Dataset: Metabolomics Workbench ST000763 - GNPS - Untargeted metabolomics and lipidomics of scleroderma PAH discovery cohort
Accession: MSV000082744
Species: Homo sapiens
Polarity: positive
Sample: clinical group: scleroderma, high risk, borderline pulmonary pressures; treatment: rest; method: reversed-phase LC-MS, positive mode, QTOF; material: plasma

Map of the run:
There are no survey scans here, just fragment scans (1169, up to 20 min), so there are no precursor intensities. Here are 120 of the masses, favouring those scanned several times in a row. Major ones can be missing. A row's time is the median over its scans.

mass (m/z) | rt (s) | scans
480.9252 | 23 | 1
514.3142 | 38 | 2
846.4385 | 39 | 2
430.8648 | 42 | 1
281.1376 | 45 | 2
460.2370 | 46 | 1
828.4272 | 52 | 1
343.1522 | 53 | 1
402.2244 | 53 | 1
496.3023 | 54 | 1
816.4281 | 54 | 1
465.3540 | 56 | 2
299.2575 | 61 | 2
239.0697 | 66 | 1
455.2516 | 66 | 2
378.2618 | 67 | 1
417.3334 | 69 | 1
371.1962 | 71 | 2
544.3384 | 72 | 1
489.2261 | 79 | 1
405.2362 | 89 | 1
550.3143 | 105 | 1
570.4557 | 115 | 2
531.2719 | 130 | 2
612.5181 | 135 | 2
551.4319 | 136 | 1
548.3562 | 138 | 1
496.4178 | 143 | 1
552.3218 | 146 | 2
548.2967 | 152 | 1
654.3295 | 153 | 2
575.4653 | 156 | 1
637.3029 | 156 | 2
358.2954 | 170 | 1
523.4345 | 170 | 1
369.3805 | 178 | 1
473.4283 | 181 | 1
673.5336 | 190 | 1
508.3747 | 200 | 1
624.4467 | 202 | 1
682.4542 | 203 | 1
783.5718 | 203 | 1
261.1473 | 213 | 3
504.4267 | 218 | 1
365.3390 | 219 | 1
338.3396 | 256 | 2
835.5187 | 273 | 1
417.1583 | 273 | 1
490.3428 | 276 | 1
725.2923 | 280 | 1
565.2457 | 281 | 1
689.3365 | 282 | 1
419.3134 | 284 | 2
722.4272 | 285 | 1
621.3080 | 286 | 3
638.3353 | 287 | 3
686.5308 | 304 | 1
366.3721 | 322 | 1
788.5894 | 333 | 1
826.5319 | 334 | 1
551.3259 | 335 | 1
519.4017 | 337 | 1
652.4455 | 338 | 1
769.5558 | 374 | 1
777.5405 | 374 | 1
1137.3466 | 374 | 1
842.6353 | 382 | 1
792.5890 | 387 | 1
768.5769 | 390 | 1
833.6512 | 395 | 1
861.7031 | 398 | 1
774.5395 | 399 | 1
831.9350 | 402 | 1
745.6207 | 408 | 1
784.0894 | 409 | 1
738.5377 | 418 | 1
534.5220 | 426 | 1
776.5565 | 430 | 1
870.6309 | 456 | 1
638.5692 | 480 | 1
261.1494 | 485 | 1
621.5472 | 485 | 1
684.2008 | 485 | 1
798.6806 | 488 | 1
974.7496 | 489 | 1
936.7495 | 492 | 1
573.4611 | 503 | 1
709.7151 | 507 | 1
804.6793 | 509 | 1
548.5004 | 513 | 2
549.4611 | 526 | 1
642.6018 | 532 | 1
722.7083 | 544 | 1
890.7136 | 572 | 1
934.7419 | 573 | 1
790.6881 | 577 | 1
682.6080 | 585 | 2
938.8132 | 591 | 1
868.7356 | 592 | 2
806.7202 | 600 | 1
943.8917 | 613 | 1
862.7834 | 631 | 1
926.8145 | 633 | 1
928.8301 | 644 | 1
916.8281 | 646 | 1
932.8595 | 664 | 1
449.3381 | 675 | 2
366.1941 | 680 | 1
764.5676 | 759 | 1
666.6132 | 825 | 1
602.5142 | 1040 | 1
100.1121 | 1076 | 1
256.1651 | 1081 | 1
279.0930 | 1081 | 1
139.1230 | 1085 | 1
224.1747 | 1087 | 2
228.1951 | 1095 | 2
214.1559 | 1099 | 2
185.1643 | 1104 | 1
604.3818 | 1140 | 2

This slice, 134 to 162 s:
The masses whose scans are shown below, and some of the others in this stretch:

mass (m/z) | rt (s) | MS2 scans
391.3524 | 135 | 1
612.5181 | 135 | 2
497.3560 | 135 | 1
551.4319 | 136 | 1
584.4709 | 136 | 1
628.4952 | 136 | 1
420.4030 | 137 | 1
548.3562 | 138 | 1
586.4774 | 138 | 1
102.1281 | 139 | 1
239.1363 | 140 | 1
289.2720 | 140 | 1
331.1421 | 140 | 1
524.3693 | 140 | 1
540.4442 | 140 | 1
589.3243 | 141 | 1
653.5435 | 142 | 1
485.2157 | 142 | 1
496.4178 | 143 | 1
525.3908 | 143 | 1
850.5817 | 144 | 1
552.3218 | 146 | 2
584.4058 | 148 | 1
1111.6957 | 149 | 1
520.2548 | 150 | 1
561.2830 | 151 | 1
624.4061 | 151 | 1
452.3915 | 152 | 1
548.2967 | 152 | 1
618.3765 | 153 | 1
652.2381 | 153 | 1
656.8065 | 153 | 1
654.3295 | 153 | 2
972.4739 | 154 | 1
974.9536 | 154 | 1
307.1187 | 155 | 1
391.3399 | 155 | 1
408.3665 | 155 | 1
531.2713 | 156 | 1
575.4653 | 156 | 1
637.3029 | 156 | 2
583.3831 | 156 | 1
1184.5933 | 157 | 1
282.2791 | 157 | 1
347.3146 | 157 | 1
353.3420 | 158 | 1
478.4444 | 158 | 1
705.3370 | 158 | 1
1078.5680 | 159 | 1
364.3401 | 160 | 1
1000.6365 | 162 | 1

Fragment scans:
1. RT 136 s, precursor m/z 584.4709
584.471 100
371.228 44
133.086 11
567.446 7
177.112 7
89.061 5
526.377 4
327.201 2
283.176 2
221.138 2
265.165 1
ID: [M+NH4]+ of C30H62O9; a weak lead is CCCCCCCCCCCCCCOCCOCCOCCOCCOCCOCCOCCOCCO or something close to it. Likely class: Organooxygen compounds.
Candidates for C30H62O9 [M+NH4]+, with the chance of each: CCCCCCCCCCCCCCOCCOCCOCCOCCOCCOCCOCCOCCO 39% | CCCCCCCCCCCCC(C)OCCOCCOCCOCCOCCOCCOCCOCCO (in silico) 5% | none of these 56%
Peaks: 584.471: C30H66NO9+ (precursor) | 567.446: C30H63O9+ (NH3 lost) | 371.228: C16H35O9+ | 327.201: C14H31O8+ | 177.112: C8H17O4+ | 133.086: C6H13O3+

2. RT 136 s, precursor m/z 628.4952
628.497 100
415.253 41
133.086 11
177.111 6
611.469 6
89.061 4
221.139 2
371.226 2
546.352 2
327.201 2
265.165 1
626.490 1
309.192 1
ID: Likely formula C32H66O10 ([M+NH4]+, ion C32H70NO10+). Likely class: Organooxygen compounds.
Candidates for C32H66O10 [M+NH4]+, with the chance of each: CCCCCCCCCCCCCCOCCOCCOCCOCCOCCOCCOCCOCCOCCO 44% | CCCCCCCCCCCCC(C)OCCOCCOCCOCCOCCOCCOCCOCCOCCO (in silico) 3% | none of these 53%
Peaks: 611.469: C32H67O10+ (NH3 lost) | 415.253: C18H39O10+ | 371.226: C16H35O9+ | 327.201: C14H31O8+ | 221.139: C10H21O5+ | 177.111: C8H17O4+ | 133.086: C6H13O3+

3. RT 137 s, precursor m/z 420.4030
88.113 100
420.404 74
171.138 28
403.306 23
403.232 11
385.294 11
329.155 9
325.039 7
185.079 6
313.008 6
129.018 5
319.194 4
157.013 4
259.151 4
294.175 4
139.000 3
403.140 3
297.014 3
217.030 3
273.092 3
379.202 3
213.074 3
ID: Low-mass fragments fit 171.138 C10H19O2+, 88.113 C5H14N+. No confident formula. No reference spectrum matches.

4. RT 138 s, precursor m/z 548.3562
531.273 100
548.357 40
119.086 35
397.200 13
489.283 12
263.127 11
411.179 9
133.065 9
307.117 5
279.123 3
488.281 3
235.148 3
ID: Best ion formula, uncertain: C26H54NNaO7P+. The selected precursor is its M+2 isotope peak.

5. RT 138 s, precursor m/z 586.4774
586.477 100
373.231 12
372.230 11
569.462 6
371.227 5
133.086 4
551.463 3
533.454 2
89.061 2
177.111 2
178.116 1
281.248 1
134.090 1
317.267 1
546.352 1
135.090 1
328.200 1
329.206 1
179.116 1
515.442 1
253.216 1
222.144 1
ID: Best ion formula, uncertain: C30H66NO9+. The selected precursor is its M+2 isotope peak.

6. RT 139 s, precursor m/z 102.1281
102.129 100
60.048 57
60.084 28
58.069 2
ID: Best ion formula, uncertain: C6H16N+.

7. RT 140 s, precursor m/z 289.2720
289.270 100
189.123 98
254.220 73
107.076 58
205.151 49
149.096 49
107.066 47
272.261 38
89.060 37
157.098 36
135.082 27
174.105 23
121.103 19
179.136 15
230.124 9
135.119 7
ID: Best ion formula, uncertain: C17H37O3+. A better scan would help confirm this.

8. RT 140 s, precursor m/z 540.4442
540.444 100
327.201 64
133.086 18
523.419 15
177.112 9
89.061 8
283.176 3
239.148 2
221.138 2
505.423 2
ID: Likely formula C28H58O8 ([M+NH4]+, ion C28H62NO8+).
Candidates for C28H58O8 [M+NH4]+, with the chance of each: CCCCCCCCCCCCCCOCCOCCOCCOCCOCCOCCOCCO 26% | CCCCCCCCCCCCC(C)OCCOCCOCCOCCOCCOCCOCCO (in silico) 6% | none of these 68%
Peaks: 540.444: C28H62NO8+ (precursor) | 523.419: C28H59O8+ (NH3 lost) | 327.201: C14H31O8+ | 283.176: C12H27O7+

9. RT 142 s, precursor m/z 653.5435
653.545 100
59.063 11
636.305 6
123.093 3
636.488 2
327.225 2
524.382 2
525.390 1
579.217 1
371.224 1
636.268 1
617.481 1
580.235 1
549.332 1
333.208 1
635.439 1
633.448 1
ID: Ion formula C38H73N2O6+; adduct and structure open. Another ion of the same compound would help confirm this.

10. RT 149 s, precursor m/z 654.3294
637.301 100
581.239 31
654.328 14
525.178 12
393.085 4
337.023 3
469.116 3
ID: Best ion formula, uncertain: C33H54NO8P2+. A better scan would help confirm this.

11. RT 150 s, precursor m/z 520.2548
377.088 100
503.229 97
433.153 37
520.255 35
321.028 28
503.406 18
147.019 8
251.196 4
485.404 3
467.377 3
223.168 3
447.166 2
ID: Precursor loses NH3 to 503.229. Candidate ion formulas, none certain: C28H39KN3O4+ 0.89. The first would be C28H39N3O4 as [M+K]+. Under C28H39KN3O4+: assigned product ions: 503.229 C28H36KN2O4+, 433.153 C23H26KN2O4+, 377.088 C19H18KN2O4+, 321.028 C15H10KN2O4+. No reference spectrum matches.

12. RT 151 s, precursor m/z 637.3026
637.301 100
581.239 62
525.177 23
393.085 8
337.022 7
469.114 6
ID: Best ion formula, uncertain: C33H51O8P2+. Another ion of the same compound would help confirm this.
Peaks: 637.301: C33H51O8P2+ (precursor) | 581.239: C29H43O8P2+ (C4H8 lost) | 525.177: C25H35O8P2+ | 393.085: C15H23O8P2+

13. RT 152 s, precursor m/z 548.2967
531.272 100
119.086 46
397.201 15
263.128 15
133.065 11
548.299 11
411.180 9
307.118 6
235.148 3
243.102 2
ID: Likely formula C33H38O6 ([M+NH4]+, ion C33H42NO6+).
Peaks: 548.299: C33H42NO6+ (precursor) | 531.272: C33H39O6+ (NH3 lost) | 411.180: C24H27O6+ | 397.201: C24H29O5+ | 307.118: C16H19O6+ | 263.128: C15H19O4+ | 133.065: C9H9O+ | 119.086: C9H11+

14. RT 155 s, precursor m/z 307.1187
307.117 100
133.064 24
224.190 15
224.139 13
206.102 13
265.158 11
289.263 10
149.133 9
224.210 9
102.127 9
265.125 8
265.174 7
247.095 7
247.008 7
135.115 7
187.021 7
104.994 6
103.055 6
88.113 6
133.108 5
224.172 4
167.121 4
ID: Low-mass fragments fit 149.133 C11H17+, 103.055 C8H7+, 102.127 C6H16N+. No confident formula. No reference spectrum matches.

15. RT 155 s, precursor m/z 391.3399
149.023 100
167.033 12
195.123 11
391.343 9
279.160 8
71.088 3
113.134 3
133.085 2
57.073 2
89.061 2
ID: Ion formula C22H47O5+; adduct and structure open. A better scan would help confirm this.

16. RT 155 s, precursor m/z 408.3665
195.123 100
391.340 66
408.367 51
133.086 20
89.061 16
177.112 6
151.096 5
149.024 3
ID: [M+NH4]+ of C22H46O5; a weak lead is 2-[2-[2-(2-tetradecoxyethoxy)ethoxy]ethoxy]ethanol, CCCCCCCCCCCCCCOCCOCCOCCOCCO or something close to it.
Peaks: 408.367: C22H50NO5+ (precursor) | 391.340: C22H47O5+ (NH3 lost) | 195.123: C8H19O5+ | 151.096: C6H15O4+

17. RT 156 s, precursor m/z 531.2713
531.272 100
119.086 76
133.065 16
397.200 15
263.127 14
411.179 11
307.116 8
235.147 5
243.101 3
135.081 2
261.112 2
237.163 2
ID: Elutes with scan 13, and together they fit one molecule, C33H38O6, as [M+NH4]+ there and [M+H]+ here. The ion is then C33H39O6+.
Peaks: 531.272: C33H39O6+ (precursor) | 411.179: C24H27O6+ | 397.200: C24H29O5+ | 307.116: C16H19O6+ | 263.127: C15H19O4+ | 235.147: C18H19+ | 133.065: C9H9O+ | 119.086: C9H11+

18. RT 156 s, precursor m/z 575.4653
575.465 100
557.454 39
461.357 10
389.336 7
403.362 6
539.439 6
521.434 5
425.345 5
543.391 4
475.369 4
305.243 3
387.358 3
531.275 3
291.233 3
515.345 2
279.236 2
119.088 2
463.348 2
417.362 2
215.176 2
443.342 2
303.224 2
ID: Best ion formula, uncertain: C36H63O5+. A better scan would help confirm this.
Peaks: 575.465: C36H63O5+ (precursor) | 557.454: C36H61O4+ (H2O lost) | 521.434: C36H57O2+ (3 H2O lost) | 291.233: C19H31O2+

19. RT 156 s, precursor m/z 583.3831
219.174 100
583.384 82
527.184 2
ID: Best ion formula, uncertain: C33H51N4O5+.
Candidates for C33H47N3O5 [M+NH4]+, with the chance of each: CC(C)(C)c1cc(Cn2c(=O)[nH]c(=O)n(Cc3cc(C(C)(C)C)c(O)c(C(C)(C)C)c3)c2=O)cc(C(C)(C)C)c1O 46% | none of these 54%
Peaks: 583.384: C33H51N4O5+ (precursor) | 219.174: C15H23O+

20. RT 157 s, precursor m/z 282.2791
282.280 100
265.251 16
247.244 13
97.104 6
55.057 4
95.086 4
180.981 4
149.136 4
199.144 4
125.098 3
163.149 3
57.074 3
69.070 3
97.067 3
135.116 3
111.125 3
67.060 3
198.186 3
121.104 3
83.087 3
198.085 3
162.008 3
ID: Likely formula C18H35NO ([M+H]+, ion C18H36NO+).

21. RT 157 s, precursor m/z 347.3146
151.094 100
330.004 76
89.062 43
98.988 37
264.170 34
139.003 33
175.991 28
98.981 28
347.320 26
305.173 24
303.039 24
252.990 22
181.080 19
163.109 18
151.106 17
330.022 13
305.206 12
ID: Ion formula C20H43O4+; adduct and structure open. A better scan would help confirm this.

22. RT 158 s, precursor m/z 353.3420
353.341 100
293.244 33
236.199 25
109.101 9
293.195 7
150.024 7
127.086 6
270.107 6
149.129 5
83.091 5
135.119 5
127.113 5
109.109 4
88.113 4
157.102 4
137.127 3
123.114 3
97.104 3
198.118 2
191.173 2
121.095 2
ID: Best ion formula, uncertain: C23H45O2+. A better scan would help confirm this.

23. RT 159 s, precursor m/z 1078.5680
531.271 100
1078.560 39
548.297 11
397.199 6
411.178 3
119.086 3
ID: Best ion formula, uncertain: C66H80NO12+. Another ion of the same compound would help confirm this. Some main peaks are unassigned, so the spectrum may be mixed.

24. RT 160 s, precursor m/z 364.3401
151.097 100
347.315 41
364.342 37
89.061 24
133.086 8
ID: Likely 2-[2-(2-tetradecoxyethoxy)ethoxy]ethanol, CCCCCCCCCCCCCCOCCOCCOCCO or a close isomer (C20H42O4, [M+NH4]+). Likely class: Organooxygen compounds.
Peaks: 364.342: C20H46NO4+ (precursor) | 347.315: C20H43O4+ (NH3 lost) | 151.097: C6H15O4+

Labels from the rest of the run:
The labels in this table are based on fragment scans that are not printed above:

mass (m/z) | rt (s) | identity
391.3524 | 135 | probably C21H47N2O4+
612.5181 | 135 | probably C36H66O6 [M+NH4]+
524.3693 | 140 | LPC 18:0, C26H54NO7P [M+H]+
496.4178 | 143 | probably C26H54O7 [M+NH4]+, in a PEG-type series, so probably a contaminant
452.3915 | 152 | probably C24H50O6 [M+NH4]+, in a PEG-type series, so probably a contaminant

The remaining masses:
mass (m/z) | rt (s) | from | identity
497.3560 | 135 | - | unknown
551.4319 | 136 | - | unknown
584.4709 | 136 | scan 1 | tentatively CCCCCCCCCCCCCCOCCOCCOCCOCCOCCOCCOCCOCCO or an isomer, C30H62O9 [M+NH4]+, usually a lab contaminant
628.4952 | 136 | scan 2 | probably C32H66O10 [M+NH4]+, in a PEG-type series, so probably a contaminant
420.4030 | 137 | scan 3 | unknown
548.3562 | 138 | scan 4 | perhaps an isotope peak of C26H54NNaO7P+
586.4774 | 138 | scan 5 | perhaps an isotope peak of C30H66NO9+
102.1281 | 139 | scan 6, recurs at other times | tentatively C6H16N+ (perhaps background, or a peak's tail)
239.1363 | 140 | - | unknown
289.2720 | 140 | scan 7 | tentatively C17H37O3+
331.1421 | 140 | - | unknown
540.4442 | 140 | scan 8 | probably C28H58O8 [M+NH4]+, in a PEG-type series, so probably a contaminant
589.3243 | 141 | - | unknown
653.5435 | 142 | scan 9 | probably C38H73N2O6+
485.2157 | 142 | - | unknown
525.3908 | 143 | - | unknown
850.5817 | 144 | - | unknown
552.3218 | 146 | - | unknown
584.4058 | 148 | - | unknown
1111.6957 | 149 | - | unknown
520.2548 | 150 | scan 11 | unknown
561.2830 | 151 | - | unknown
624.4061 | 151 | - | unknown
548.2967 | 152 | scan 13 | probably C33H38O6 [M+NH4]+
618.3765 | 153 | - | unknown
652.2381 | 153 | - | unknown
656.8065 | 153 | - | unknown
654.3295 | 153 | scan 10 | tentatively C33H54NO8P2+
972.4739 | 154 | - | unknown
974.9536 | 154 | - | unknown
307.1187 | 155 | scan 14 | unknown
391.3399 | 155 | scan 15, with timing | probably [M+H]+ of the molecule that gives 408.3665 (C22H46O5), usually a lab contaminant
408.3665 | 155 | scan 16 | tentatively 2-[2-[2-(2-tetradecoxyethoxy)ethoxy]ethoxy]ethanol or an isomer, C22H46O5 [M+NH4]+, usually a lab contaminant
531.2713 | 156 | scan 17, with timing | probably [M+H]+ of the molecule that gives 548.2967 (C33H38O6)
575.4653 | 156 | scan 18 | tentatively C36H63O5+
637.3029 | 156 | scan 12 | tentatively C33H51O8P2+
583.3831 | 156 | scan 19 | tentatively C33H51N4O5+
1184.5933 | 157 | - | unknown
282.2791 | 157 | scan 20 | probably C18H35NO [M+H]+
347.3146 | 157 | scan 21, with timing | probably [M+H]+ of the molecule that gives 364.3401 (likely 2-[2-(2-tetradecoxyethoxy)ethoxy]ethanol or an isomer), usually a lab contaminant
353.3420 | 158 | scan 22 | tentatively C23H45O2+
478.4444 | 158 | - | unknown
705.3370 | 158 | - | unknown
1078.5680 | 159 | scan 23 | tentatively C66H80NO12+ (the spectrum may be mixed)
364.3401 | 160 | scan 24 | likely 2-[2-(2-tetradecoxyethoxy)ethoxy]ethanol or an isomer, C20H42O4 [M+NH4]+, usually a lab contaminant
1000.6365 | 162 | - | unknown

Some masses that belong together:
- At 152 s, 2 masses probably come from one molecule, C33H38O6: 548.2967 [M+NH4]+ and 531.2713 [M+H]+.
- At 155 s, 2 masses probably come from one molecule, tentatively 2-[2-[2-(2-tetradecoxyethoxy)ethoxy]ethoxy]ethanol or an isomer (C22H46O5), usually a lab contaminant: 408.3665 [M+NH4]+ and 391.3399 [M+H]+.
- At 160 s, 2 masses probably come from one molecule, likely 2-[2-(2-tetradecoxyethoxy)ethoxy]ethanol or an isomer (C20H42O4), usually a lab contaminant: 364.3401 [M+NH4]+ and 347.3146 [M+H]+.